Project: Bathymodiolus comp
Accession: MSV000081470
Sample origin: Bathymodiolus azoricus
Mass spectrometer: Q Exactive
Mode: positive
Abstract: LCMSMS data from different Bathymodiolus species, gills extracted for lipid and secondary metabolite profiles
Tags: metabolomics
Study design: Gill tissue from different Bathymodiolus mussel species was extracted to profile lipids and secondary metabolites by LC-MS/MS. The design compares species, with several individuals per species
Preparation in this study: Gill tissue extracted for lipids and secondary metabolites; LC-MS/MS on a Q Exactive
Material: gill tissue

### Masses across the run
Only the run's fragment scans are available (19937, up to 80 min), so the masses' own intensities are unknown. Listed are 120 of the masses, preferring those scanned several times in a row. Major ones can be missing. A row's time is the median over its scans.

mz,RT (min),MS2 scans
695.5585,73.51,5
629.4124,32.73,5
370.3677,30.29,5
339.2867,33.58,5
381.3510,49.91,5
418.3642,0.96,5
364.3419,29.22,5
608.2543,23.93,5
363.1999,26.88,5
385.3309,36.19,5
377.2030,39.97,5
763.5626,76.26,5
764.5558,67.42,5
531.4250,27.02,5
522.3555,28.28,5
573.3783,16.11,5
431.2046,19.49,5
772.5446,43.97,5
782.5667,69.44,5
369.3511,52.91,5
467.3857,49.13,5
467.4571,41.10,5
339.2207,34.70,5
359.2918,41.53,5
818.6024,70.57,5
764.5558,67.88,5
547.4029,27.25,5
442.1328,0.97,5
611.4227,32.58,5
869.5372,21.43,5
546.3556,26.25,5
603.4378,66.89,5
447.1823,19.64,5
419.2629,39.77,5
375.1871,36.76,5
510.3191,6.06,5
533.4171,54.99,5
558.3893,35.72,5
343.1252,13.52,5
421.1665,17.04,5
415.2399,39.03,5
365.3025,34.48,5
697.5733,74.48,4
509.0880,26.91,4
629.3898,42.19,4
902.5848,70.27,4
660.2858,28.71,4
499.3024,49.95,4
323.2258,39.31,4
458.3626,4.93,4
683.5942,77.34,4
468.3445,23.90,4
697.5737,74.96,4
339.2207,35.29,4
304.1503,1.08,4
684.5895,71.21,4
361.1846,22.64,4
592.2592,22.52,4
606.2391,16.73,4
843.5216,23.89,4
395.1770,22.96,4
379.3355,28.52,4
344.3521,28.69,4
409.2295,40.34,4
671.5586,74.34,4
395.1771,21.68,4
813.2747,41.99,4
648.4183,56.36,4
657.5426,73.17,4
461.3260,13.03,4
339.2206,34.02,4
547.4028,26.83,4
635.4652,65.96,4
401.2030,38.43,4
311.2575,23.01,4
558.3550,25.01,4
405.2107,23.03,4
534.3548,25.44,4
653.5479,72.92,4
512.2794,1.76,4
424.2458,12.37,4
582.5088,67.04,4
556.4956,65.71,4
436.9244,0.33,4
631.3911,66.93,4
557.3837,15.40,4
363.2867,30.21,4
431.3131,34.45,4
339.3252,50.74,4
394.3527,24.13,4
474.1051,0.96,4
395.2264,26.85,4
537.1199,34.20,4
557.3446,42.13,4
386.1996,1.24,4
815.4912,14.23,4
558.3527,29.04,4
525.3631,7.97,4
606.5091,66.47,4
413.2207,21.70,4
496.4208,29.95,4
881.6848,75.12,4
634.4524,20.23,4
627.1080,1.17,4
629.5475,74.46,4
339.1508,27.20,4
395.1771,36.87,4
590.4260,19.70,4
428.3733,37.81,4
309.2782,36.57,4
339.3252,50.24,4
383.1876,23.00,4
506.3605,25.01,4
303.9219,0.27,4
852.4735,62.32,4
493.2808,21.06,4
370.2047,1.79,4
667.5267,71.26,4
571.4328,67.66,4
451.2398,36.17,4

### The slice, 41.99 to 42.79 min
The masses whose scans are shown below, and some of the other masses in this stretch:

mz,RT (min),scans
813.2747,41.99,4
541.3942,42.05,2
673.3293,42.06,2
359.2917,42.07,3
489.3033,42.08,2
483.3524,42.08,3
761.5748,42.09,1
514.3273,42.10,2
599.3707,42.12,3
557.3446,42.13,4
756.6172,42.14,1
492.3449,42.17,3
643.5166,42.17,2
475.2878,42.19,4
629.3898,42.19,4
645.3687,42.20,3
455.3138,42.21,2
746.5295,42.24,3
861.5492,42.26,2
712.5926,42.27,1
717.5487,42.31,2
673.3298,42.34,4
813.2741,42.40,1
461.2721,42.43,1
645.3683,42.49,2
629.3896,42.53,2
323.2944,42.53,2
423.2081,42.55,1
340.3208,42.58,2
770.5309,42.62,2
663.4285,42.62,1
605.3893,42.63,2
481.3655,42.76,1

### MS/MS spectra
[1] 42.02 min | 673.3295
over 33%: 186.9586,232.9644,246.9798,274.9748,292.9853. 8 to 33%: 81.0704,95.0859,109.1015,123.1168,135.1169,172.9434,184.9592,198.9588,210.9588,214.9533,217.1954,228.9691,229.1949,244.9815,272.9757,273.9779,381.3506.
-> By mass alone: 135.1169 C10H15+, 123.1168 C9H15+, 109.1015 C8H13+, 95.0859 C7H11+, 81.0704 C6H9+. No confident formula. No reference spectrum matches.

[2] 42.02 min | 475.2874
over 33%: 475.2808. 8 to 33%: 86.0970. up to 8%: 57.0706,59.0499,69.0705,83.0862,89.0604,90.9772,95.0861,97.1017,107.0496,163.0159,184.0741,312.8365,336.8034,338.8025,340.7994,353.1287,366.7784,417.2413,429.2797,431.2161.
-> By mass alone: 107.0496 C7H7O+, 97.1017 C7H13+, 95.0861 C7H11+, 89.0604 C4H9O2+, 86.0970 C5H12N+, 83.0862 C6H11+, 69.0705 C5H9+, 57.0706 C4H9+. No confident formula. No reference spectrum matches.

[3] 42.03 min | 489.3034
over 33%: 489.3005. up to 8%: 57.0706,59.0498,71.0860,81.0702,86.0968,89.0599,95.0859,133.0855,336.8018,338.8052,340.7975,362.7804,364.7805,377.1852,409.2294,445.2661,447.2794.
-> By mass alone: 95.0859 C7H11+, 89.0599 C4H9O2+, 86.0968 C5H12N+, 81.0702 C6H9+, 71.0860 C5H11+, 59.0498 C3H7O+, 57.0706 C4H9+. Possible markers: 89.0599 (polyethylene glycol unit), 86.0968 (leucine or isoleucine immonium). No confident formula. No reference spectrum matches.

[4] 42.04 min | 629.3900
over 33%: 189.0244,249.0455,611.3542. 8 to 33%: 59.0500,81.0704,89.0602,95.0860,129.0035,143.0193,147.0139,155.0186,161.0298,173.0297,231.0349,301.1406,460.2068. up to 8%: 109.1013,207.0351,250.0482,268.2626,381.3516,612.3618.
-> By mass alone: 95.0860 C7H11+, 89.0602 C4H9O2+, 81.0704 C6H9+. No confident formula. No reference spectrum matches.

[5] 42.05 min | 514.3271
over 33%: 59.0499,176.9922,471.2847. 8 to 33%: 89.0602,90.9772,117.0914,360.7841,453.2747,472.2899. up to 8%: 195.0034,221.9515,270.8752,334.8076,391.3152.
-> A weak lead: LPE O-20:2, C25H50NO6P, [M+Na]+. Confidence 0.69.
Peaks: 471.2847: C23H45NaO6P+ loss of C2H5N | 453.2747: C23H43NaO5P+ loss of C2H7NO | 195.0034: C3H9NaO6P+ | 176.9922: C3H7NaO5P+ | 117.0914: C6H13O2+ | 59.0499: C3H7O+

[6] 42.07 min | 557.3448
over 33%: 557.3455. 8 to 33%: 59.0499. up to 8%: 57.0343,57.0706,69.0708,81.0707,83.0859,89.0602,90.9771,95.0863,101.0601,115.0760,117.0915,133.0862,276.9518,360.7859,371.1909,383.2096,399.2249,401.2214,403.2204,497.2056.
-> By mass alone: 133.0862 C6H13O3+, 117.0915 C6H13O2+, 115.0760 C6H11O2+, 101.0601 C5H9O2+, 95.0863 C7H11+, 89.0602 C4H9O2+, 83.0859 C6H11+, 81.0707 C6H9+, 59.0499 C3H7O+, 57.0706 C4H9+. Possible markers: 89.0602 (polyethylene glycol unit). No confident formula. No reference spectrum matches.

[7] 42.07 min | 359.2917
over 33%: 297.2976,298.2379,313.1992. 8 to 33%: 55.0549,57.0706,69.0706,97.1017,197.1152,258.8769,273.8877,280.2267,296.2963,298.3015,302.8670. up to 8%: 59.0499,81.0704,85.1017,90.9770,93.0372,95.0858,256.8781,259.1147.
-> Ion formula C22H40NaO2+; adduct and structure open. This ion alone may not settle the call.

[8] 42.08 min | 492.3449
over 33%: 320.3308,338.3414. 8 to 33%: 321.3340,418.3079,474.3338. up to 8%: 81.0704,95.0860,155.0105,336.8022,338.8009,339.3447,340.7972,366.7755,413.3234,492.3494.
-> Ion formula C25H51NO6P+; adduct and structure open.

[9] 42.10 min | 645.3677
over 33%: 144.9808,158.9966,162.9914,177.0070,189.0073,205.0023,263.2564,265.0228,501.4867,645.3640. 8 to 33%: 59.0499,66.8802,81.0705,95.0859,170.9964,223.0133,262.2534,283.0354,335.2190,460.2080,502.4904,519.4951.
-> By mass alone: 95.0859 C7H11+, 81.0705 C6H9+, 59.0499 C3H7O+. No confident formula. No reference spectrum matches.

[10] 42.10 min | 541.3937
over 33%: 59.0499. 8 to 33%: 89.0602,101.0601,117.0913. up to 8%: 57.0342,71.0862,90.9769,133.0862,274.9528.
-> Tentatively PPG (9), CC(O)COC(C)COC(C)COC(C)COC(C)COC(C)COC(C)COC(C)COC(C)CO (C27H56O10, [M+H]+). Confidence 0.62.
Peaks: 133.0862: C6H13O3+ | 117.0913: C6H13O2+ | 101.0601: C5H9O2+ | 89.0602: C4H9O2+ | 71.0862: C5H11+ | 59.0499: C3H7O+ | 57.0342: C3H5O+
Candidates for C27H56O10 [M+H]+, with the chance of each: PPG (9), CC(O)COC(C)COC(C)COC(C)COC(C)COC(C)COC(C)COC(C)COC(C)CO: 0.62 | other: 0.38

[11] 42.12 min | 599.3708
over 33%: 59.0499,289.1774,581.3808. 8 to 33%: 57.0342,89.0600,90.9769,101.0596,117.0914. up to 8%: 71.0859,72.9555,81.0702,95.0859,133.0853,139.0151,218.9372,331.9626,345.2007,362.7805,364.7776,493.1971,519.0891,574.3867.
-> Ion C34H56KO6+, likely [M+K]+ of C34H56O6; structure open. This ion alone may not settle the call. Confidence 0.91.
Peaks: 139.0151: C5H8KO2+ | 117.0914: C6H13O2+ | 101.0596: C5H9O2+ | 95.0859: C7H11+ | 81.0702: C6H9+ | 71.0859: C5H11+ | 59.0499: C3H7O+ | 57.0342: C3H5O+

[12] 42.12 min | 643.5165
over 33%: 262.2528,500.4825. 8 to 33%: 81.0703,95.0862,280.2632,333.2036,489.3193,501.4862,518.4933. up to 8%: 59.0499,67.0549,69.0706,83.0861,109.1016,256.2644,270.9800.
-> [M+H]+ of C36H71N2O5P; a weak lead is CCCCCCCCCC=CCCC=CC(O)C(COP(=O)(O)CCN)NC(=O)CCCCCCCCCCCCCCC or something close to it. Confidence 0.52.
Peaks: 518.4933: C34H64NO2+ | 500.4825: C34H62NO+ | 280.2632: C18H34NO+ | 262.2528: C18H32N+ | 256.2644: C16H34NO+ | 109.1016: C8H13+ | 95.0862: C7H11+ | 83.0861: C6H11+ | 81.0703: C6H9+ | 69.0706: C5H9+ | 67.0549: C5H7+ | 59.0499: C3H7O+
Candidates for C36H71N2O5P [M+H]+, with the chance of each: CCCCCCCCCC=CCCC=CC(O)C(COP(=O)(O)CCN)NC(=O)CCCCCCCCCCCCCCC: 0.37 | other: 0.63

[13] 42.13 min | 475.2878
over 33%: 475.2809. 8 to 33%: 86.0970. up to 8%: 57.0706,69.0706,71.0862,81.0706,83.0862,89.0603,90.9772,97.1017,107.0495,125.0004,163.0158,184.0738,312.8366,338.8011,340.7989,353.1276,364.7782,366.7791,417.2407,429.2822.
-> By mass alone: 107.0495 C7H7O+, 97.1017 C7H13+, 89.0603 C4H9O2+, 86.0970 C5H12N+, 83.0862 C6H11+, 81.0706 C6H9+, 71.0862 C5H11+, 69.0706 C5H9+, 57.0706 C4H9+. Possible markers: 89.0603 (polyethylene glycol unit). No confident formula. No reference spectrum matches.

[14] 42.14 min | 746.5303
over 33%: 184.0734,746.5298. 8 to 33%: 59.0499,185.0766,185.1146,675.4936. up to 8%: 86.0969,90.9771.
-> By mass alone: 86.0969 C5H12N+, 59.0499 C3H7O+. No confident formula. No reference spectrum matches.

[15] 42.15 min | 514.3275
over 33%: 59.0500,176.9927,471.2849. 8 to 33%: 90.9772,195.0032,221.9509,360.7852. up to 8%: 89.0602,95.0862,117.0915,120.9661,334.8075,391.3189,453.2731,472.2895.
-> A weak lead: LPE O-20:2, C25H50NO6P, [M+Na]+. Confidence 0.70.
Peaks: 471.2849: C23H45NaO6P+ loss of C2H5N | 391.3189: C23H44NaO3+ | 195.0032: C3H9NaO6P+ | 176.9927: C3H7NaO5P+ | 117.0915: C6H13O2+ | 95.0862: C7H11+ | 59.0500: C3H7O+

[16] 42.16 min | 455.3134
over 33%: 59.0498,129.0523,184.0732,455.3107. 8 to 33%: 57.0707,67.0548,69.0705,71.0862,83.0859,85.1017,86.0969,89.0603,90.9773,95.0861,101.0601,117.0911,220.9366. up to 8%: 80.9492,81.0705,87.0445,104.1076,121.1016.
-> By mass alone: 121.1016 C9H13+, 117.0911 C6H13O2+, 104.1076 C5H14NO+, 101.0601 C5H9O2+, 95.0861 C7H11+, 89.0603 C4H9O2+, 87.0445 C4H7O2+, 86.0969 C5H12N+, 85.1017 C6H13+, 83.0859 C6H11+, 81.0705 C6H9+, 71.0862 C5H11+, 69.0705 C5H9+, 67.0548 C5H7+, 59.0498 C3H7O+. Possible markers: 89.0603 (polyethylene glycol unit). No confident formula. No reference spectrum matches.

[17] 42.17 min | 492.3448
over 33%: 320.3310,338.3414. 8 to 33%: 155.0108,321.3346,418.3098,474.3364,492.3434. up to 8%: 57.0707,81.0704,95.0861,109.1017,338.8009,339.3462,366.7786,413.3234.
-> Likely the lipid LPE O-20:2 (C25H50NO6P, [M+H]+). Confidence 0.85.
Peaks: 492.3434: C25H51NO6P+ (precursor) | 474.3364: C25H49NO5P+ loss of H2O | 418.3098: C22H45NO4P+ loss of C3H6O2 | 338.3414: C22H44NO+ | 320.3310: C22H42N+ | 155.0108: C3H8O5P+ | 109.1017: C8H13+ | 95.0861: C7H11+ | 81.0704: C6H9+ | 57.0707: C4H9+

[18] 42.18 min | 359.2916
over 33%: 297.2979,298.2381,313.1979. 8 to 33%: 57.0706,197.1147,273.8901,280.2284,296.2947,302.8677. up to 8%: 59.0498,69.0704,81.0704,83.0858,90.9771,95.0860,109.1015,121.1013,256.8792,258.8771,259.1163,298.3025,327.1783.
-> Ion formula C22H40NaO2+; adduct and structure open. This ion alone may not settle the call.

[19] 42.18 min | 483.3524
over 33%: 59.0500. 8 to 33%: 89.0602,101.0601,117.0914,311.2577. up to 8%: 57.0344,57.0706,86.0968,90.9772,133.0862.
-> Likely PPG (8), CC(O)COC(C)COC(C)COC(C)COC(C)COC(C)COC(C)COC(C)CO or a close isomer (C24H50O9, [M+H]+). Confidence 0.81. Likely class: Organooxygen compounds.
Peaks: 133.0862: C6H13O3+ | 117.0914: C6H13O2+ | 101.0601: C5H9O2+ | 89.0602: C4H9O2+ | 59.0500: C3H7O+ | 57.0706: C4H9+ | 57.0344: C3H5O+
Candidates for C24H50O9 [M+H]+, with the chance of each: PPG (8), CC(O)COC(C)COC(C)COC(C)COC(C)COC(C)COC(C)COC(C)CO: 0.23 | CC(O)COC(C)COC(C)COC(C)COCC(C)OCC(C)OCC(C)OCC(C)O: 0.13 | other: 0.64

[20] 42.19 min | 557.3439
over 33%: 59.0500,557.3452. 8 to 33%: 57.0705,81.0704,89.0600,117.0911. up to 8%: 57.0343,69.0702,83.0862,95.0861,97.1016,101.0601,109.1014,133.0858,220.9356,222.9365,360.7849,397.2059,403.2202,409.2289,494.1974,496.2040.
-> By mass alone: 117.0911 C6H13O2+, 109.1014 C8H13+, 101.0601 C5H9O2+, 97.1016 C7H13+, 95.0861 C7H11+, 89.0600 C4H9O2+, 83.0862 C6H11+, 81.0704 C6H9+, 69.0702 C5H9+, 57.0705 C4H9+, 57.0343 C3H5O+. Possible markers: 89.0600 (polyethylene glycol unit). No confident formula. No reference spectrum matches.

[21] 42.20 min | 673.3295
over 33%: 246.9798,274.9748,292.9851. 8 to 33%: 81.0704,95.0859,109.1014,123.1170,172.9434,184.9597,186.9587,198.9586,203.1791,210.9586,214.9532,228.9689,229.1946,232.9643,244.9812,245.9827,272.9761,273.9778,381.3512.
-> By mass alone: 123.1170 C9H15+, 109.1014 C8H13+, 95.0859 C7H11+, 81.0704 C6H9+. No confident formula. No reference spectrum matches.

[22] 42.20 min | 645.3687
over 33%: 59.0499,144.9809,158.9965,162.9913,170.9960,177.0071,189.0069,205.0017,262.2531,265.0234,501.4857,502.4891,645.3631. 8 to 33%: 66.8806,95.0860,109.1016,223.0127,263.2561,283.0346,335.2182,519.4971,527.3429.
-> By mass alone: 109.1016 C8H13+, 95.0860 C7H11+, 59.0499 C3H7O+. No confident formula. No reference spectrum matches.

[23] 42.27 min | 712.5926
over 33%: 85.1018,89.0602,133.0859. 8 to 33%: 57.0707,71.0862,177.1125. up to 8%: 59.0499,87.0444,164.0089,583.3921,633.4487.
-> Ion C38H82NO10+, likely [M+NH4]+ of C38H78O10; structure open. Confidence 0.96. Likely class: Organooxygen compounds.
Peaks: 87.0444: C4H7O2+ | 85.1018: C6H13+ | 71.0862: C5H11+ | 59.0499: C3H7O+ | 57.0707: C4H9+
Candidates for C38H78O10 [M+NH4]+, with the chance of each: CCCCCCCCCCCCCCCCCCCCOCCOCCOCCOCCOCCOCCOCCOCCOCCO (in silico): 0.14 | CCCCCCCCCCCCCCCCCCOCCOCCOCCOCCOCCOCCOCCOCCOCCOCC: 0.05 | CCCCCCCCCCCCCCCCCCOCC(C)OCC(C)OCCOCCOCCOCCOCCOCCOCCO (in silico): 0.03 | other: 0.78

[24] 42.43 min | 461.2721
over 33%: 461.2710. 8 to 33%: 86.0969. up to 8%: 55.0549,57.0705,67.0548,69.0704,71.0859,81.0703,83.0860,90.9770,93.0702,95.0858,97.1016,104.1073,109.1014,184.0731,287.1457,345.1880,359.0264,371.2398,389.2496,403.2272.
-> By mass alone: 109.1014 C8H13+, 104.1073 C5H14NO+, 97.1016 C7H13+, 95.0858 C7H11+, 93.0702 C7H9+, 86.0969 C5H12N+, 83.0860 C6H11+, 81.0703 C6H9+, 71.0859 C5H11+, 69.0704 C5H9+, 67.0548 C5H7+, 57.0705 C4H9+, 55.0549 C4H7+. No confident formula. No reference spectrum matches.

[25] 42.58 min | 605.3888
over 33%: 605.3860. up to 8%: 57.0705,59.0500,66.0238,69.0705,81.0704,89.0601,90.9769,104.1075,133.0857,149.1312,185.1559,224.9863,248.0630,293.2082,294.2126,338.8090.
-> By mass alone: 104.1075 C5H14NO+, 89.0601 C4H9O2+, 81.0704 C6H9+, 69.0705 C5H9+, 57.0705 C4H9+. Possible markers: 104.1075 (choline), 89.0601 (polyethylene glycol unit). No confident formula. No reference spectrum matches.

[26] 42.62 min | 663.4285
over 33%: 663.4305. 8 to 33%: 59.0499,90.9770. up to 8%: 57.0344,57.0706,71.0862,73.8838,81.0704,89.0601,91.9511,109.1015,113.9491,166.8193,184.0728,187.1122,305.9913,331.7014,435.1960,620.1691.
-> By mass alone: 109.1015 C8H13+, 89.0601 C4H9O2+, 81.0704 C6H9+, 71.0862 C5H11+, 59.0499 C3H7O+, 57.0706 C4H9+. Possible markers: 89.0601 (polyethylene glycol unit). No confident formula. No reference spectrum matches.

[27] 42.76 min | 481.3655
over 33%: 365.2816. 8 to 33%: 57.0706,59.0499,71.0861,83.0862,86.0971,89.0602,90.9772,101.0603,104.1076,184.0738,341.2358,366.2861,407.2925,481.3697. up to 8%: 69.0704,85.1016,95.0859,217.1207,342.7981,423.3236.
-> By mass alone: 104.1076 C5H14NO+, 101.0603 C5H9O2+, 95.0859 C7H11+, 89.0602 C4H9O2+, 86.0971 C5H12N+, 83.0862 C6H11+, 71.0861 C5H11+, 69.0704 C5H9+, 59.0499 C3H7O+, 57.0706 C4H9+. Possible markers: 104.1076 (choline). No confident formula. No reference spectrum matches.

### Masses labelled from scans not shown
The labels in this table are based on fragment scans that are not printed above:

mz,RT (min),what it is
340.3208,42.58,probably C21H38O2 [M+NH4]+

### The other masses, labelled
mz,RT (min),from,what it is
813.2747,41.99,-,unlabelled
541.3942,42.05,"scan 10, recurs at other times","tentatively PPG (9), C27H56O10 [M+H]+, usually a lab contaminant (perhaps background, or a peak's tail)"
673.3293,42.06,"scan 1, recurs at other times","unlabelled (perhaps background, or a peak's tail)"
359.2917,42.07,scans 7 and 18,probably C22H40NaO2+
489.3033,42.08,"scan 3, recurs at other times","unlabelled (perhaps background, or a peak's tail)"
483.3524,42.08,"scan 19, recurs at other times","likely PPG (8) or an isomer, C24H50O9 [M+H]+, usually a lab contaminant (perhaps background, or a peak's tail)"
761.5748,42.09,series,"likely a PEG-type polymer or detergent, one of a series 44.026 Da apart in neutral mass"
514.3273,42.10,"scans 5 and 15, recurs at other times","tentatively LPE O-20:2, C25H50NO6P [M+Na]+ (perhaps background, or a peak's tail)"
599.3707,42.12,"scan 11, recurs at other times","probably C34H56O6 [M+K]+ (perhaps background, or a peak's tail)"
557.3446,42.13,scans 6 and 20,unlabelled
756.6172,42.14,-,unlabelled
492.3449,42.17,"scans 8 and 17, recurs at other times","likely LPE O-20:2, C25H50NO6P [M+H]+ (perhaps background, or a peak's tail)"
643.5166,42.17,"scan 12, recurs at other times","tentatively CCCCCCCCCC=CCCC=CC(O)C(COP(=O)(O)CCN)NC(=O)CCCCCCCCCCCCCCC or an isomer, C36H71N2O5P [M+H]+ (perhaps background, or a peak's tail)"
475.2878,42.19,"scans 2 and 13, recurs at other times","unlabelled (perhaps background, or a peak's tail)"
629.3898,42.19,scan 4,unlabelled
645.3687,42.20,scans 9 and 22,unlabelled
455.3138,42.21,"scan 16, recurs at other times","unlabelled (perhaps background, or a peak's tail)"
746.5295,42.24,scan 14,unlabelled
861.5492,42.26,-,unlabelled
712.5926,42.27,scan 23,probably C38H78O10 [M+NH4]+
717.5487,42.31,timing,probably [M+Na]+ of the molecule that gives 712.5926 (C38H78O10)
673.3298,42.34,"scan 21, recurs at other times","unlabelled (perhaps background, or a peak's tail)"
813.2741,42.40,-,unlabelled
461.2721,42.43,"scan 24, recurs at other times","unlabelled (perhaps background, or a peak's tail)"
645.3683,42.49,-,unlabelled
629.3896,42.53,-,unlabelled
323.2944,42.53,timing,probably [M+H]+ of the molecule that gives 340.3208 (C21H38O2)
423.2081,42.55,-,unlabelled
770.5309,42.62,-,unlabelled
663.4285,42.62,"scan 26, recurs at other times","unlabelled (perhaps background, or a peak's tail)"
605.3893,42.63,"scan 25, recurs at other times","unlabelled (perhaps background, or a peak's tail)"
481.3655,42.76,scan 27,unlabelled

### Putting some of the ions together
- At 42.27 min, 2 masses probably come from one molecule, C38H78O10: 712.5926 [M+NH4]+ and 717.5487 [M+Na]+.
- At 42.58 min, 2 masses probably come from one molecule, C21H38O2: 340.3208 [M+NH4]+ and 323.2944 [M+H]+.